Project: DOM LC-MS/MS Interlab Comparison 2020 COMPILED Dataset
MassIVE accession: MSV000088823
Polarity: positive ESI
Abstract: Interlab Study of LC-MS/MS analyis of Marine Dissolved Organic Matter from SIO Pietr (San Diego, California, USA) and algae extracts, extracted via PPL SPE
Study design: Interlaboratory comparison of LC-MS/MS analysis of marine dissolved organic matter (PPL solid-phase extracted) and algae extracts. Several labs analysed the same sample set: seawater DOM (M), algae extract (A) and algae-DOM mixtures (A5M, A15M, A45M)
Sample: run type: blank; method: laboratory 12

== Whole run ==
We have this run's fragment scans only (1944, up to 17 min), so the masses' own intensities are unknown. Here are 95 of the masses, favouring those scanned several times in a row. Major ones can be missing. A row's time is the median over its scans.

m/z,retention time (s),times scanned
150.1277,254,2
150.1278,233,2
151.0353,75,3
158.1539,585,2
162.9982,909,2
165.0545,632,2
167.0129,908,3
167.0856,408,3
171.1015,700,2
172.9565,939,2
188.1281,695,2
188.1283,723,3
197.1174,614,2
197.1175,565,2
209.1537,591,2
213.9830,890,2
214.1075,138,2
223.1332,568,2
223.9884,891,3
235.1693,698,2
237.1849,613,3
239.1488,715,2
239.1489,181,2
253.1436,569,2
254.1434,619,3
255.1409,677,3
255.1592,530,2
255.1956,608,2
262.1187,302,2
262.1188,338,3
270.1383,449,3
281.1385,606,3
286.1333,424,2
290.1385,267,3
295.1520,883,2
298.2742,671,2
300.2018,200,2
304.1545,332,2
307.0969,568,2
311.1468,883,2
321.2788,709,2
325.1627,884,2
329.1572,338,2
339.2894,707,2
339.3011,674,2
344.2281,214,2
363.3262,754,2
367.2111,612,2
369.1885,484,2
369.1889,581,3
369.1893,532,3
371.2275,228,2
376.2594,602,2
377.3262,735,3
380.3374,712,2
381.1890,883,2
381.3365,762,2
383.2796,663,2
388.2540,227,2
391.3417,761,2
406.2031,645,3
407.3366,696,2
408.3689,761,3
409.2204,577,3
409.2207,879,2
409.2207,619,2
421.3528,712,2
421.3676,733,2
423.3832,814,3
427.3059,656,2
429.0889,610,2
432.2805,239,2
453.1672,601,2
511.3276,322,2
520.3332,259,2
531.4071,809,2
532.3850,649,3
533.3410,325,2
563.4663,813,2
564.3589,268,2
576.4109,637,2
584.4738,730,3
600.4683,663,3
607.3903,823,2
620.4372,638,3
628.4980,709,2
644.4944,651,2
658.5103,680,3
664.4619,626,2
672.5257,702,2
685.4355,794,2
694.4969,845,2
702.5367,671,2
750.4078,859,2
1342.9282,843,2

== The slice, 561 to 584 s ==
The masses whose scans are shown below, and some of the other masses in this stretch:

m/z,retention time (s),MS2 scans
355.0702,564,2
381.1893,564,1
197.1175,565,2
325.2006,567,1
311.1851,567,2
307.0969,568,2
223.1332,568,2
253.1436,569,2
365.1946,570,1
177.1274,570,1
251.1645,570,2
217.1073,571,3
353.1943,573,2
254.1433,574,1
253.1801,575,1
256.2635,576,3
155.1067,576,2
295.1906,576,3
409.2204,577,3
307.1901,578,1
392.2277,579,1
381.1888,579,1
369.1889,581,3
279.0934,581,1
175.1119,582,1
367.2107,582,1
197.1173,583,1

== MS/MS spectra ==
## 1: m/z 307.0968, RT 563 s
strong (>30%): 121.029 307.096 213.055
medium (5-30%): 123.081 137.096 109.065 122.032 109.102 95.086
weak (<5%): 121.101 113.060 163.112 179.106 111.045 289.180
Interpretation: Likely formula C19H14O4 ([M+H]+, ion C19H15O4+). Confidence 0.92. Class: Benzene and substituted derivatives.
Assigned peaks: m/z 307.096 C19H15O4+ (precursor); m/z 213.055 C13H9O3+ (loss of C6H6O); m/z 121.029 C7H5O2+ (loss of C12H10O2); m/z 109.065 C7H9O+ (loss of C12H6O3)
Possible structures for C19H14O4 [M+H]+ (probability): 11% O=C(c1ccc(O)cc1)c1ccc(O)cc1-c1ccc(O)cc1; 4% [4-(4-hydroxyphenoxy)phenyl]-(4-hydroxyphenyl)methanone, O=C(c1ccc(O)cc1)c1ccc(Oc2ccc(O)cc2)cc1; 3% O=C(c1ccc(O)cc1)c1ccc(O)c(-c2ccc(O)cc2)c1; 82% something else

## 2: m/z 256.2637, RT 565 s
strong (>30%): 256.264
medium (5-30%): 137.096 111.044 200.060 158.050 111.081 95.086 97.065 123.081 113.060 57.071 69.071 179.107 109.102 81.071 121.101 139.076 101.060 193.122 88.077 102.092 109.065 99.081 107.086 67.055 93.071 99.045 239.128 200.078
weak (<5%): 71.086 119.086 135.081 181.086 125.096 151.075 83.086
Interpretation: Ion formula probably C16H34NO+.

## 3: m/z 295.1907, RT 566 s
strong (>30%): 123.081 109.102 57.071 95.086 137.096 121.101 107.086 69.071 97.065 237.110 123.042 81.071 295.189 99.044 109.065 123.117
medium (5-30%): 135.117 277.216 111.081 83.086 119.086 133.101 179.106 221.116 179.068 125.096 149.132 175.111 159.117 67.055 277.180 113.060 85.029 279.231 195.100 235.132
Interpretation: Likely formula C17H26O4 ([M+H]+, ion C17H27O4+). Confidence 0.84.
Assigned peaks: m/z 295.189 C17H27O4+ (precursor); m/z 277.180 C17H25O3+ (loss of H2O); m/z 221.116 C13H17O3+ (loss of C4H10O); m/z 175.111 C12H15O+ (loss of C5H12O3); m/z 159.117 C12H15+ (loss of C5H12O4); m/z 149.132 C11H17+ (loss of C6H10O4); m/z 133.101 C10H13+ (loss of C7H14O4); m/z 119.086 C9H11+ (loss of C8H16O4); m/z 113.060 C6H9O2+ (loss of C11H18O2); m/z 111.081 C7H11O+ (loss of C10H16O3); m/z 109.102 C8H13+ (loss of C9H14O4); m/z 109.065 C7H9O+ (loss of C10H18O3); m/z 107.086 C8H11+ (loss of C9H16O4); m/z 99.044 C5H7O2+ (loss of C12H20O2); m/z 97.065 C6H9O+ (loss of C11H18O3); m/z 95.086 C7H11+; m/z 85.029 C4H5O2+; m/z 83.086 C6H11+; m/z 81.071 C6H9+; m/z 69.071 C5H9+; m/z 67.055 C5H7+; m/z 57.071 C4H9+

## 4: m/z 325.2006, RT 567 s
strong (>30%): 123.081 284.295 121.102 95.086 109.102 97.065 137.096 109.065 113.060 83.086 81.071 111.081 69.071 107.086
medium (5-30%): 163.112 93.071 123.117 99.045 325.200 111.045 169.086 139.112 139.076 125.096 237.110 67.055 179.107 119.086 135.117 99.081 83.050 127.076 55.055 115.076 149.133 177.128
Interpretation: Ion formula probably C18H29O5+. A better scan would help confirm this. Confidence 0.54.
Assigned peaks: m/z 325.200 C18H29O5+ (precursor); m/z 179.107 C11H15O2+ (loss of C7H14O3); m/z 177.128 C12H17O+ (loss of C6H12O4); m/z 169.086 C9H13O3+ (loss of C9H16O2); m/z 163.112 C11H15O+ (loss of C7H14O4); m/z 149.133 C11H17+ (loss of C7H12O5); m/z 139.112 C9H15O+ (loss of C9H14O4); m/z 139.076 C8H11O2+ (loss of C10H18O3); m/z 127.076 C7H11O2+ (loss of C11H18O3); m/z 119.086 C9H11+; m/z 115.076 C6H11O2+; m/z 113.060 C6H9O2+; m/z 111.081 C7H11O+; m/z 111.045 C6H7O2+; m/z 109.102 C8H13+; m/z 109.065 C7H9O+; m/z 107.086 C8H11+; m/z 99.081 C6H11O+; m/z 99.045 C5H7O2+; m/z 97.065 C6H9O+; m/z 95.086 C7H11+; m/z 93.071 C7H9+; m/z 83.086 C6H11+; m/z 83.050 C5H7O+; m/z 81.071 C6H9+; m/z 69.071 C5H9+; m/z 67.055 C5H7+; m/z 55.055 C4H7+

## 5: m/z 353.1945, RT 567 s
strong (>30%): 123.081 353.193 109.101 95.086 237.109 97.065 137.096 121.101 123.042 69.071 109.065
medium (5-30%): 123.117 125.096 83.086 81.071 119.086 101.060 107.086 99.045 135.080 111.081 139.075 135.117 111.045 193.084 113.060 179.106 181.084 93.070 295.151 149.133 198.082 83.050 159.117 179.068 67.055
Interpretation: Ion formula probably C17H30NaO6+. Another ion of the same compound would help confirm this. Confidence 0.86.
Assigned peaks: m/z 353.193 C17H30NaO6+ (precursor); m/z 295.151 C14H24NaO5+ (loss of C3H6O); m/z 237.109 C11H18NaO4+ (loss of C6H12O2); m/z 193.084 C9H14NaO3+ (loss of C8H16O3); m/z 181.084 C8H14NaO3+ (loss of C9H16O3); m/z 179.068 C8H12NaO3+ (loss of C9H18O3); m/z 159.117 C12H15+; m/z 149.133 C11H17+; m/z 139.075 C8H11O2+; m/z 123.042 C5H8NaO2+; m/z 119.086 C9H11+; m/z 113.060 C6H9O2+; m/z 111.081 C7H11O+; m/z 111.045 C6H7O2+; m/z 109.101 C8H13+; m/z 109.065 C7H9O+; m/z 107.086 C8H11+; m/z 101.060 C5H9O2+; m/z 99.045 C5H7O2+; m/z 97.065 C6H9O+; m/z 95.086 C7H11+; m/z 93.070 C7H9+; m/z 83.086 C6H11+; m/z 83.050 C5H7O+; m/z 81.071 C6H9+; m/z 69.071 C5H9+; m/z 67.055 C5H7+

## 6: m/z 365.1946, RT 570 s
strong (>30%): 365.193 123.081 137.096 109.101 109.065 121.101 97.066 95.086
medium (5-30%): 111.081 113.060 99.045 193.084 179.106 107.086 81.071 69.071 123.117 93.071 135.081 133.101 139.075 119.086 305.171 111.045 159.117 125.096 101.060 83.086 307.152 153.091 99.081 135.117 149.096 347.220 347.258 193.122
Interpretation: Ion formula probably C18H30NaO6+. Another ion of the same compound would help confirm this. Confidence 0.85.
Assigned peaks: m/z 365.193 C18H30NaO6+ (precursor); m/z 307.152 C15H24NaO5+ (loss of C3H6O); m/z 305.171 C16H26NaO4+ (loss of C2H4O2); m/z 193.084 C9H14NaO3+ (loss of C9H16O3); m/z 159.117 C12H15+; m/z 153.091 C9H13O2+; m/z 149.096 C10H13O+; m/z 139.075 C8H11O2+; m/z 135.081 C9H11O+; m/z 133.101 C10H13+; m/z 119.086 C9H11+; m/z 113.060 C6H9O2+; m/z 111.081 C7H11O+; m/z 111.045 C6H7O2+; m/z 109.101 C8H13+; m/z 109.065 C7H9O+; m/z 107.086 C8H11+; m/z 101.060 C5H9O2+; m/z 99.081 C6H11O+; m/z 99.045 C5H7O2+; m/z 97.066 C6H9O+; m/z 95.086 C7H11+; m/z 93.071 C7H9+; m/z 83.086 C6H11+; m/z 81.071 C6H9+; m/z 69.071 C5H9+

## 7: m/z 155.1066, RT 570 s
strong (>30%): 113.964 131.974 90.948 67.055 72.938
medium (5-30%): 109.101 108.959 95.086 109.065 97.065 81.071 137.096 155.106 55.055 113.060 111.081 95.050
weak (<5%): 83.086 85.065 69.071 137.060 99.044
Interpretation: Likely formula C9H14O2 ([M+H]+, ion C9H15O2+). Much of the strong signal is not assigned to this ion.

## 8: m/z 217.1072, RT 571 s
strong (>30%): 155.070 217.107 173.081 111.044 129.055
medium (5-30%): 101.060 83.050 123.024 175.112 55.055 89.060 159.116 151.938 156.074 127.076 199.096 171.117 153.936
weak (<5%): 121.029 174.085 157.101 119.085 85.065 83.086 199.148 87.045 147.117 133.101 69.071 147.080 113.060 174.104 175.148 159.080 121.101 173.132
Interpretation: Tentatively Lactone G (AA-DEG), O=C1CCCCC(=O)OCCOCCO1 or a related isomer (C10H16O5, [M+H]+). Confidence 0.60.
Assigned peaks: m/z 217.107 C10H17O5+ (precursor); m/z 199.096 C10H15O4+ (loss of H2O); m/z 173.081 C8H13O4+ (loss of C2H4O); m/z 155.070 C8H11O3+ (loss of C2H6O2); m/z 129.055 C6H9O3+ (loss of C4H8O2); m/z 127.076 C7H11O2+ (loss of C3H6O3); m/z 121.029 C7H5O2+; m/z 119.085 C9H11+; m/z 111.044 C6H7O2+ (loss of C4H10O3); m/z 101.060 C5H9O2+ (loss of C5H8O3); m/z 89.060 C4H9O2+ (loss of C6H8O3); m/z 85.065 C5H9O+ (loss of C5H8O4); m/z 83.086 C6H11+ (loss of C4H6O5); m/z 83.050 C5H7O+ (loss of C5H10O4); m/z 55.055 C4H7+ (loss of C6H10O5)
Possible structures for C10H16O5 [M+H]+ (probability): 40% Lactone G (AA-DEG), O=C1CCCCC(=O)OCCOCCO1; 60% something else

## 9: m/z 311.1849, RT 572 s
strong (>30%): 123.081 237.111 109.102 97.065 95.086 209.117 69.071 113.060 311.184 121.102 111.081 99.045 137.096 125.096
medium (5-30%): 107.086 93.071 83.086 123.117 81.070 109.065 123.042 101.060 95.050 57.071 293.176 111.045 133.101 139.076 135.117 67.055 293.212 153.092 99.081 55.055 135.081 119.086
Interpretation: Likely formula C17H26O5 ([M+H]+, ion C17H27O5+). A better scan would help confirm this. Confidence 0.76.
Assigned peaks: m/z 311.184 C17H27O5+ (precursor); m/z 293.176 C17H25O4+ (loss of H2O); m/z 209.117 C12H17O3+ (loss of C5H10O2); m/z 153.092 C9H13O2+ (loss of C8H14O3); m/z 139.076 C8H11O2+ (loss of C9H16O3); m/z 135.081 C9H11O+ (loss of C8H16O4); m/z 133.101 C10H13+ (loss of C7H14O5); m/z 119.086 C9H11+ (loss of C8H16O5); m/z 113.060 C6H9O2+ (loss of C11H18O3); m/z 111.081 C7H11O+; m/z 111.045 C6H7O2+; m/z 109.102 C8H13+; m/z 109.065 C7H9O+; m/z 107.086 C8H11+; m/z 101.060 C5H9O2+; m/z 99.081 C6H11O+; m/z 99.045 C5H7O2+; m/z 97.065 C6H9O+; m/z 95.086 C7H11+; m/z 95.050 C6H7O+; m/z 93.071 C7H9+; m/z 83.086 C6H11+; m/z 81.070 C6H9+; m/z 69.071 C5H9+; m/z 67.055 C5H7+; m/z 57.071 C4H9+; m/z 55.055 C4H7+

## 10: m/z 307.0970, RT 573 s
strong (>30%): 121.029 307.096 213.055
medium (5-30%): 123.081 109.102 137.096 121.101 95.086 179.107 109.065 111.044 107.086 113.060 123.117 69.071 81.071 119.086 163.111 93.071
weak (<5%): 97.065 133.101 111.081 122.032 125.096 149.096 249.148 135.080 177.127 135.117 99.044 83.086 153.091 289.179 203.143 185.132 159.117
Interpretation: Candidate ion formulas, none certain: C19H15O4+ 0.67. If right, neutral C19H14O4, [M+H]+. Assuming C19H15O4+: fragment formulas: 213.055 C13H9O3+, 121.029 C7H5O2+, 111.044 C6H7O2+, 109.065 C7H9O+, 93.071 C7H9+.

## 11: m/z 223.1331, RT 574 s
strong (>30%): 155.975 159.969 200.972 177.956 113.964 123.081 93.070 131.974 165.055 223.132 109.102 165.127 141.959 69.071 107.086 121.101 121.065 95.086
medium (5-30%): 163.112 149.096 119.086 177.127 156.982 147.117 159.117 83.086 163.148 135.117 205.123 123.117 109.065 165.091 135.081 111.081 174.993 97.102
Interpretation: Ion formula probably C13H19O3+. Confidence 0.77.
Assigned peaks: m/z 223.132 C13H19O3+ (precursor); m/z 205.123 C13H17O2+ (loss of H2O); m/z 177.127 C12H17O+ (loss of CH2O2); m/z 165.127 C11H17O+ (loss of C2H2O2); m/z 165.091 C10H13O2+ (loss of C3H6O); m/z 165.055 C9H9O3+ (loss of C4H10); m/z 163.112 C11H15O+ (loss of C2H4O2); m/z 159.117 C12H15+ (loss of CH2O2 + H2O); m/z 149.096 C10H13O+ (loss of C3H6O2); m/z 147.117 C11H15+ (loss of C2H4O3); m/z 135.081 C9H11O+ (loss of C4H8O2); m/z 121.065 C8H9O+ (loss of C5H10O2); m/z 119.086 C9H11+ (loss of C4H8O3); m/z 111.081 C7H11O+ (loss of C6H8O2); m/z 109.102 C8H13+ (loss of C5H6O3); m/z 109.065 C7H9O+ (loss of C6H10O2); m/z 107.086 C8H11+ (loss of C5H8O3); m/z 97.102 C7H13+ (loss of C6H6O3); m/z 95.086 C7H11+ (loss of C6H8O3); m/z 93.070 C7H9+ (loss of C6H10O3); m/z 83.086 C6H11+ (loss of C7H8O3); m/z 69.071 C5H9+ (loss of C8H10O3)

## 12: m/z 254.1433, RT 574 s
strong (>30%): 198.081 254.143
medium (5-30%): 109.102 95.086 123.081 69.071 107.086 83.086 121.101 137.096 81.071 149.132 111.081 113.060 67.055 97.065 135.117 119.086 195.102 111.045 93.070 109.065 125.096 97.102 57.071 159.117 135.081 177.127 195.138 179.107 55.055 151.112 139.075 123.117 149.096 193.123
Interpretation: Mass differences fit C4H8 to 198.081. Small ions: 119.086 C9H11+, 109.102 C8H13+, 107.086 C8H11+, 97.102 C7H13+, 95.086 C7H11+, 93.070 C7H9+, 83.086 C6H11+, 81.071 C6H9+, 69.071 C5H9+, 67.055 C5H7+, 57.071 C4H9+, 55.055 C4H7+. Candidate ion formulas, none certain: C10H24NO4S+ 0.24.

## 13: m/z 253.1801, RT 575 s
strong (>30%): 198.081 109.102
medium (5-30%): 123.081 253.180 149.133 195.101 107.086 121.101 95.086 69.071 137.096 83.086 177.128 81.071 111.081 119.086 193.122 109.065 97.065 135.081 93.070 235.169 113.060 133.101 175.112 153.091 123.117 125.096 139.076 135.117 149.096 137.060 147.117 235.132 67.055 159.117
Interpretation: Composition C15H25O3+; not identified further. Confidence 1.00.
Assigned peaks: m/z 253.180 C15H25O3+ (precursor); m/z 235.169 C15H23O2+ (loss of H2O); m/z 195.101 C11H15O3+ (loss of C4H10); m/z 193.122 C12H17O2+ (loss of C3H8O); m/z 177.128 C12H17O+ (loss of C3H8O2); m/z 175.112 C12H15O+; m/z 159.117 C12H15+; m/z 153.091 C9H13O2+ (loss of C6H12O); m/z 149.133 C11H17+ (loss of C4H8O3); m/z 149.096 C10H13O+ (loss of C5H12O2); m/z 147.117 C11H15+ (loss of C4H10O3); m/z 139.076 C8H11O2+ (loss of C7H14O); m/z 137.060 C8H9O2+ (loss of C7H16O); m/z 135.081 C9H11O+ (loss of C6H14O2); m/z 133.101 C10H13+ (loss of C5H12O3); m/z 119.086 C9H11+ (loss of C6H14O3); m/z 113.060 C6H9O2+ (loss of C9H16O); m/z 111.081 C7H11O+ (loss of C8H14O2); m/z 109.102 C8H13+ (loss of C7H12O3); m/z 109.065 C7H9O+ (loss of C8H16O2); m/z 107.086 C8H11+ (loss of C7H14O3); m/z 97.065 C6H9O+ (loss of C9H16O2); m/z 95.086 C7H11+ (loss of C8H14O3); m/z 93.070 C7H9+ (loss of C8H16O3); m/z 83.086 C6H11+ (loss of C9H14O3); m/z 81.071 C6H9+ (loss of C9H16O3); m/z 69.071 C5H9+ (loss of C10H16O3); m/z 67.055 C5H7+ (loss of C10H18O3)

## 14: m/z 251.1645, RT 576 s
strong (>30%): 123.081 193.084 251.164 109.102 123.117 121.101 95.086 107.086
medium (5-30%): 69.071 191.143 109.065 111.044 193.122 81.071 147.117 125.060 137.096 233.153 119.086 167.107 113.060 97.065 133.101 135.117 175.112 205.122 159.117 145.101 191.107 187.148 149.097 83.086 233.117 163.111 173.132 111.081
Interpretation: Likely formula C15H22O3 ([M+H]+, ion C15H23O3+). Confidence 0.86.
Assigned peaks: m/z 251.164 C15H23O3+ (precursor); m/z 233.153 C15H21O2+ (loss of H2O); m/z 205.122 C13H17O2+ (loss of C2H6O); m/z 193.122 C12H17O2+ (loss of C3H6O); m/z 191.143 C13H19O+ (loss of C2H4O2); m/z 191.107 C12H15O2+ (loss of C3H8O); m/z 187.148 C14H19+ (loss of CH2O2 + H2O); m/z 175.112 C12H15O+ (loss of C3H8O2); m/z 173.132 C13H17+ (loss of C2H6O3); m/z 167.107 C10H15O2+ (loss of C5H8O); m/z 163.111 C11H15O+ (loss of C4H8O2); m/z 159.117 C12H15+ (loss of C3H8O3); m/z 149.097 C10H13O+ (loss of C5H10O2); m/z 147.117 C11H15+ (loss of C4H8O3); m/z 145.101 C11H13+ (loss of C4H10O3); m/z 133.101 C10H13+ (loss of C5H10O3); m/z 125.060 C7H9O2+ (loss of C8H14O); m/z 119.086 C9H11+ (loss of C6H12O3); m/z 113.060 C6H9O2+ (loss of C9H14O); m/z 111.081 C7H11O+ (loss of C8H12O2); m/z 111.044 C6H7O2+ (loss of C9H16O); m/z 109.102 C8H13+ (loss of C7H10O3); m/z 109.065 C7H9O+ (loss of C8H14O2); m/z 107.086 C8H11+ (loss of C7H12O3); m/z 97.065 C6H9O+ (loss of C9H14O2); m/z 95.086 C7H11+ (loss of C8H12O3); m/z 83.086 C6H11+ (loss of C9H12O3); m/z 81.071 C6H9+ (loss of C9H14O3); m/z 69.071 C5H9+ (loss of C10H14O3)

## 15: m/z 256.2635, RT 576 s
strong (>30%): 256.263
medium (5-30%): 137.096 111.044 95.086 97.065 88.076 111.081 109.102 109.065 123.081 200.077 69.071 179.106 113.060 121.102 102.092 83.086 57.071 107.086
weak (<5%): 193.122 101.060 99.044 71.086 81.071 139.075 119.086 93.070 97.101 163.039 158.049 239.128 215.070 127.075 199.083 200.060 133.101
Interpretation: Ion formula probably C16H34NO+. A better scan would help confirm this.

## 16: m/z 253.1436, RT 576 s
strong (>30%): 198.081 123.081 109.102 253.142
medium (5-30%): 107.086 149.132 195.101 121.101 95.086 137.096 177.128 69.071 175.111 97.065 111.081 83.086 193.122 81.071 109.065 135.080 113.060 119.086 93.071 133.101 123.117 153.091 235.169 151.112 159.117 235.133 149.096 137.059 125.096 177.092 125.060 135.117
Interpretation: Composition C14H21O4+; not identified further. Confidence 0.98.
Assigned peaks: m/z 253.142 C14H21O4+ (precursor); m/z 235.133 C14H19O3+ (loss of H2O); m/z 195.101 C11H15O3+ (loss of C3H6O); m/z 193.122 C12H17O2+ (loss of C2H4O2); m/z 177.128 C12H17O+ (loss of C2H4O3); m/z 177.092 C11H13O2+ (loss of C3H8O2); m/z 175.111 C12H15O+ (loss of C2H6O3); m/z 159.117 C12H15+ (loss of C2H6O4); m/z 153.091 C9H13O2+ (loss of C5H8O2); m/z 151.112 C10H15O+ (loss of C4H6O3); m/z 149.132 C11H17+ (loss of C3H4O4); m/z 149.096 C10H13O+ (loss of C4H8O3); m/z 137.059 C8H9O2+ (loss of C6H12O2); m/z 135.080 C9H11O+ (loss of C5H10O3); m/z 133.101 C10H13+ (loss of C4H8O4); m/z 125.060 C7H9O2+ (loss of C7H12O2); m/z 119.086 C9H11+ (loss of C5H10O4); m/z 113.060 C6H9O2+ (loss of C8H12O2); m/z 111.081 C7H11O+ (loss of C7H10O3); m/z 109.102 C8H13+ (loss of C6H8O4); m/z 109.065 C7H9O+ (loss of C7H12O3); m/z 107.086 C8H11+ (loss of C6H10O4); m/z 97.065 C6H9O+ (loss of C8H12O3); m/z 95.086 C7H11+ (loss of C7H10O4); m/z 93.071 C7H9+ (loss of C7H12O4); m/z 83.086 C6H11+ (loss of C8H10O4); m/z 81.071 C6H9+ (loss of C8H12O4); m/z 69.071 C5H9+ (loss of C9H12O4)

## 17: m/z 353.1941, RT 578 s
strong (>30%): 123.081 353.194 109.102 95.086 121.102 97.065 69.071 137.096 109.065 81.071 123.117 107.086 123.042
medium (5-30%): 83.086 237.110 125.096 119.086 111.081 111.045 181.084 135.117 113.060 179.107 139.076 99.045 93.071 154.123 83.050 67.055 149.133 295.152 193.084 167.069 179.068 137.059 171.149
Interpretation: Small ions: 149.133 C11H17+, 119.086 C9H11+, 109.102 C8H13+, 107.086 C8H11+, 95.086 C7H11+, 93.071 C7H9+, 83.086 C6H11+, 81.071 C6H9+, 69.071 C5H9+, 67.055 C5H7+.

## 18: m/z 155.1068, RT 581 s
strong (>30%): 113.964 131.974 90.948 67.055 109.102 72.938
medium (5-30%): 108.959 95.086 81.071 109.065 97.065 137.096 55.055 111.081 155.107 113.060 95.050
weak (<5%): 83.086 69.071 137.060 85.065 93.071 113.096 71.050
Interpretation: Likely formula C9H14O2 ([M+H]+, ion C9H15O2+). Much of the strong signal is not assigned to this ion.

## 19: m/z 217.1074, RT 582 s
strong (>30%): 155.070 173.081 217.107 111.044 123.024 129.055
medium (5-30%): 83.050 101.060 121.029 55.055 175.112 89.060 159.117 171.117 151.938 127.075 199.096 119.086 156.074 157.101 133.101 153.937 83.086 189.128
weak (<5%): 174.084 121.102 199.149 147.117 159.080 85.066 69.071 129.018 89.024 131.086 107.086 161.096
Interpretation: Tentatively Lactone G (AA-DEG), O=C1CCCCC(=O)OCCOCCO1 or a related isomer (C10H16O5, [M+H]+). Confidence 0.59.
Assigned peaks: m/z 217.107 C10H17O5+ (precursor); m/z 199.096 C10H15O4+ (loss of H2O); m/z 173.081 C8H13O4+ (loss of C2H4O); m/z 155.070 C8H11O3+ (loss of C2H6O2); m/z 129.055 C6H9O3+ (loss of C4H8O2); m/z 129.018 C5H5O4+ (loss of C5H12O); m/z 127.075 C7H11O2+ (loss of C3H6O3); m/z 121.029 C7H5O2+; m/z 119.086 C9H11+; m/z 111.044 C6H7O2+ (loss of C4H10O3); m/z 101.060 C5H9O2+ (loss of C5H8O3); m/z 89.060 C4H9O2+ (loss of C6H8O3); m/z 85.066 C5H9O+ (loss of C5H8O4); m/z 83.086 C6H11+ (loss of C4H6O5); m/z 83.050 C5H7O+ (loss of C5H10O4); m/z 69.071 C5H9+ (loss of C5H8O5); m/z 55.055 C4H7+ (loss of C6H10O5)
Possible structures for C10H16O5 [M+H]+ (probability): 39% Lactone G (AA-DEG), O=C1CCCCC(=O)OCCOCCO1; 61% something else

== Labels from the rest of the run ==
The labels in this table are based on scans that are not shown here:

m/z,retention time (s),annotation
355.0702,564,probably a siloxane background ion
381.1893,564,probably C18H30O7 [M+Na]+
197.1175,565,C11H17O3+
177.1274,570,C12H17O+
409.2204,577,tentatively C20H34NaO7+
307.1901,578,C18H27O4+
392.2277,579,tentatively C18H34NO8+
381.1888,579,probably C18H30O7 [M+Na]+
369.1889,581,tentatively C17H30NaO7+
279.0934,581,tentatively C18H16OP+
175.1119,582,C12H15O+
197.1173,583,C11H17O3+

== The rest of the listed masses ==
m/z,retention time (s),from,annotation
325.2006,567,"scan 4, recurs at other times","tentatively C18H29O5+ (perhaps background, or a peak's tail)"
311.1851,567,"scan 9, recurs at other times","probably C17H26O5 [M+H]+ (perhaps background, or a peak's tail)"
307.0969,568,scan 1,probably C19H14O4 [M+H]+
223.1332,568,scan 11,tentatively C13H19O3+
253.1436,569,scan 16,C14H21O4+
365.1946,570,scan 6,tentatively C18H30NaO6+
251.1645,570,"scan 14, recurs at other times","probably C15H22O3 [M+H]+ (perhaps background, or a peak's tail)"
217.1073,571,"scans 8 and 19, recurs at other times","tentatively Lactone G (AA-DEG) or an isomer, C10H16O5 [M+H]+, usually a lab contaminant (perhaps background, or a peak's tail)"
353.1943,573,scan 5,tentatively C17H30NaO6+
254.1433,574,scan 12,unlabelled
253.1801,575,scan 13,C15H25O3+
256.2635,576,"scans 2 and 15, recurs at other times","tentatively C16H34NO+ (perhaps background, or a peak's tail)"
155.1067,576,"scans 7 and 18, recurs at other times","probably C9H14O2 [M+H]+ (the spectrum may be mixed) (perhaps background, or a peak's tail)"
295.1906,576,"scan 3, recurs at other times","probably C17H26O4 [M+H]+ (perhaps background, or a peak's tail)"
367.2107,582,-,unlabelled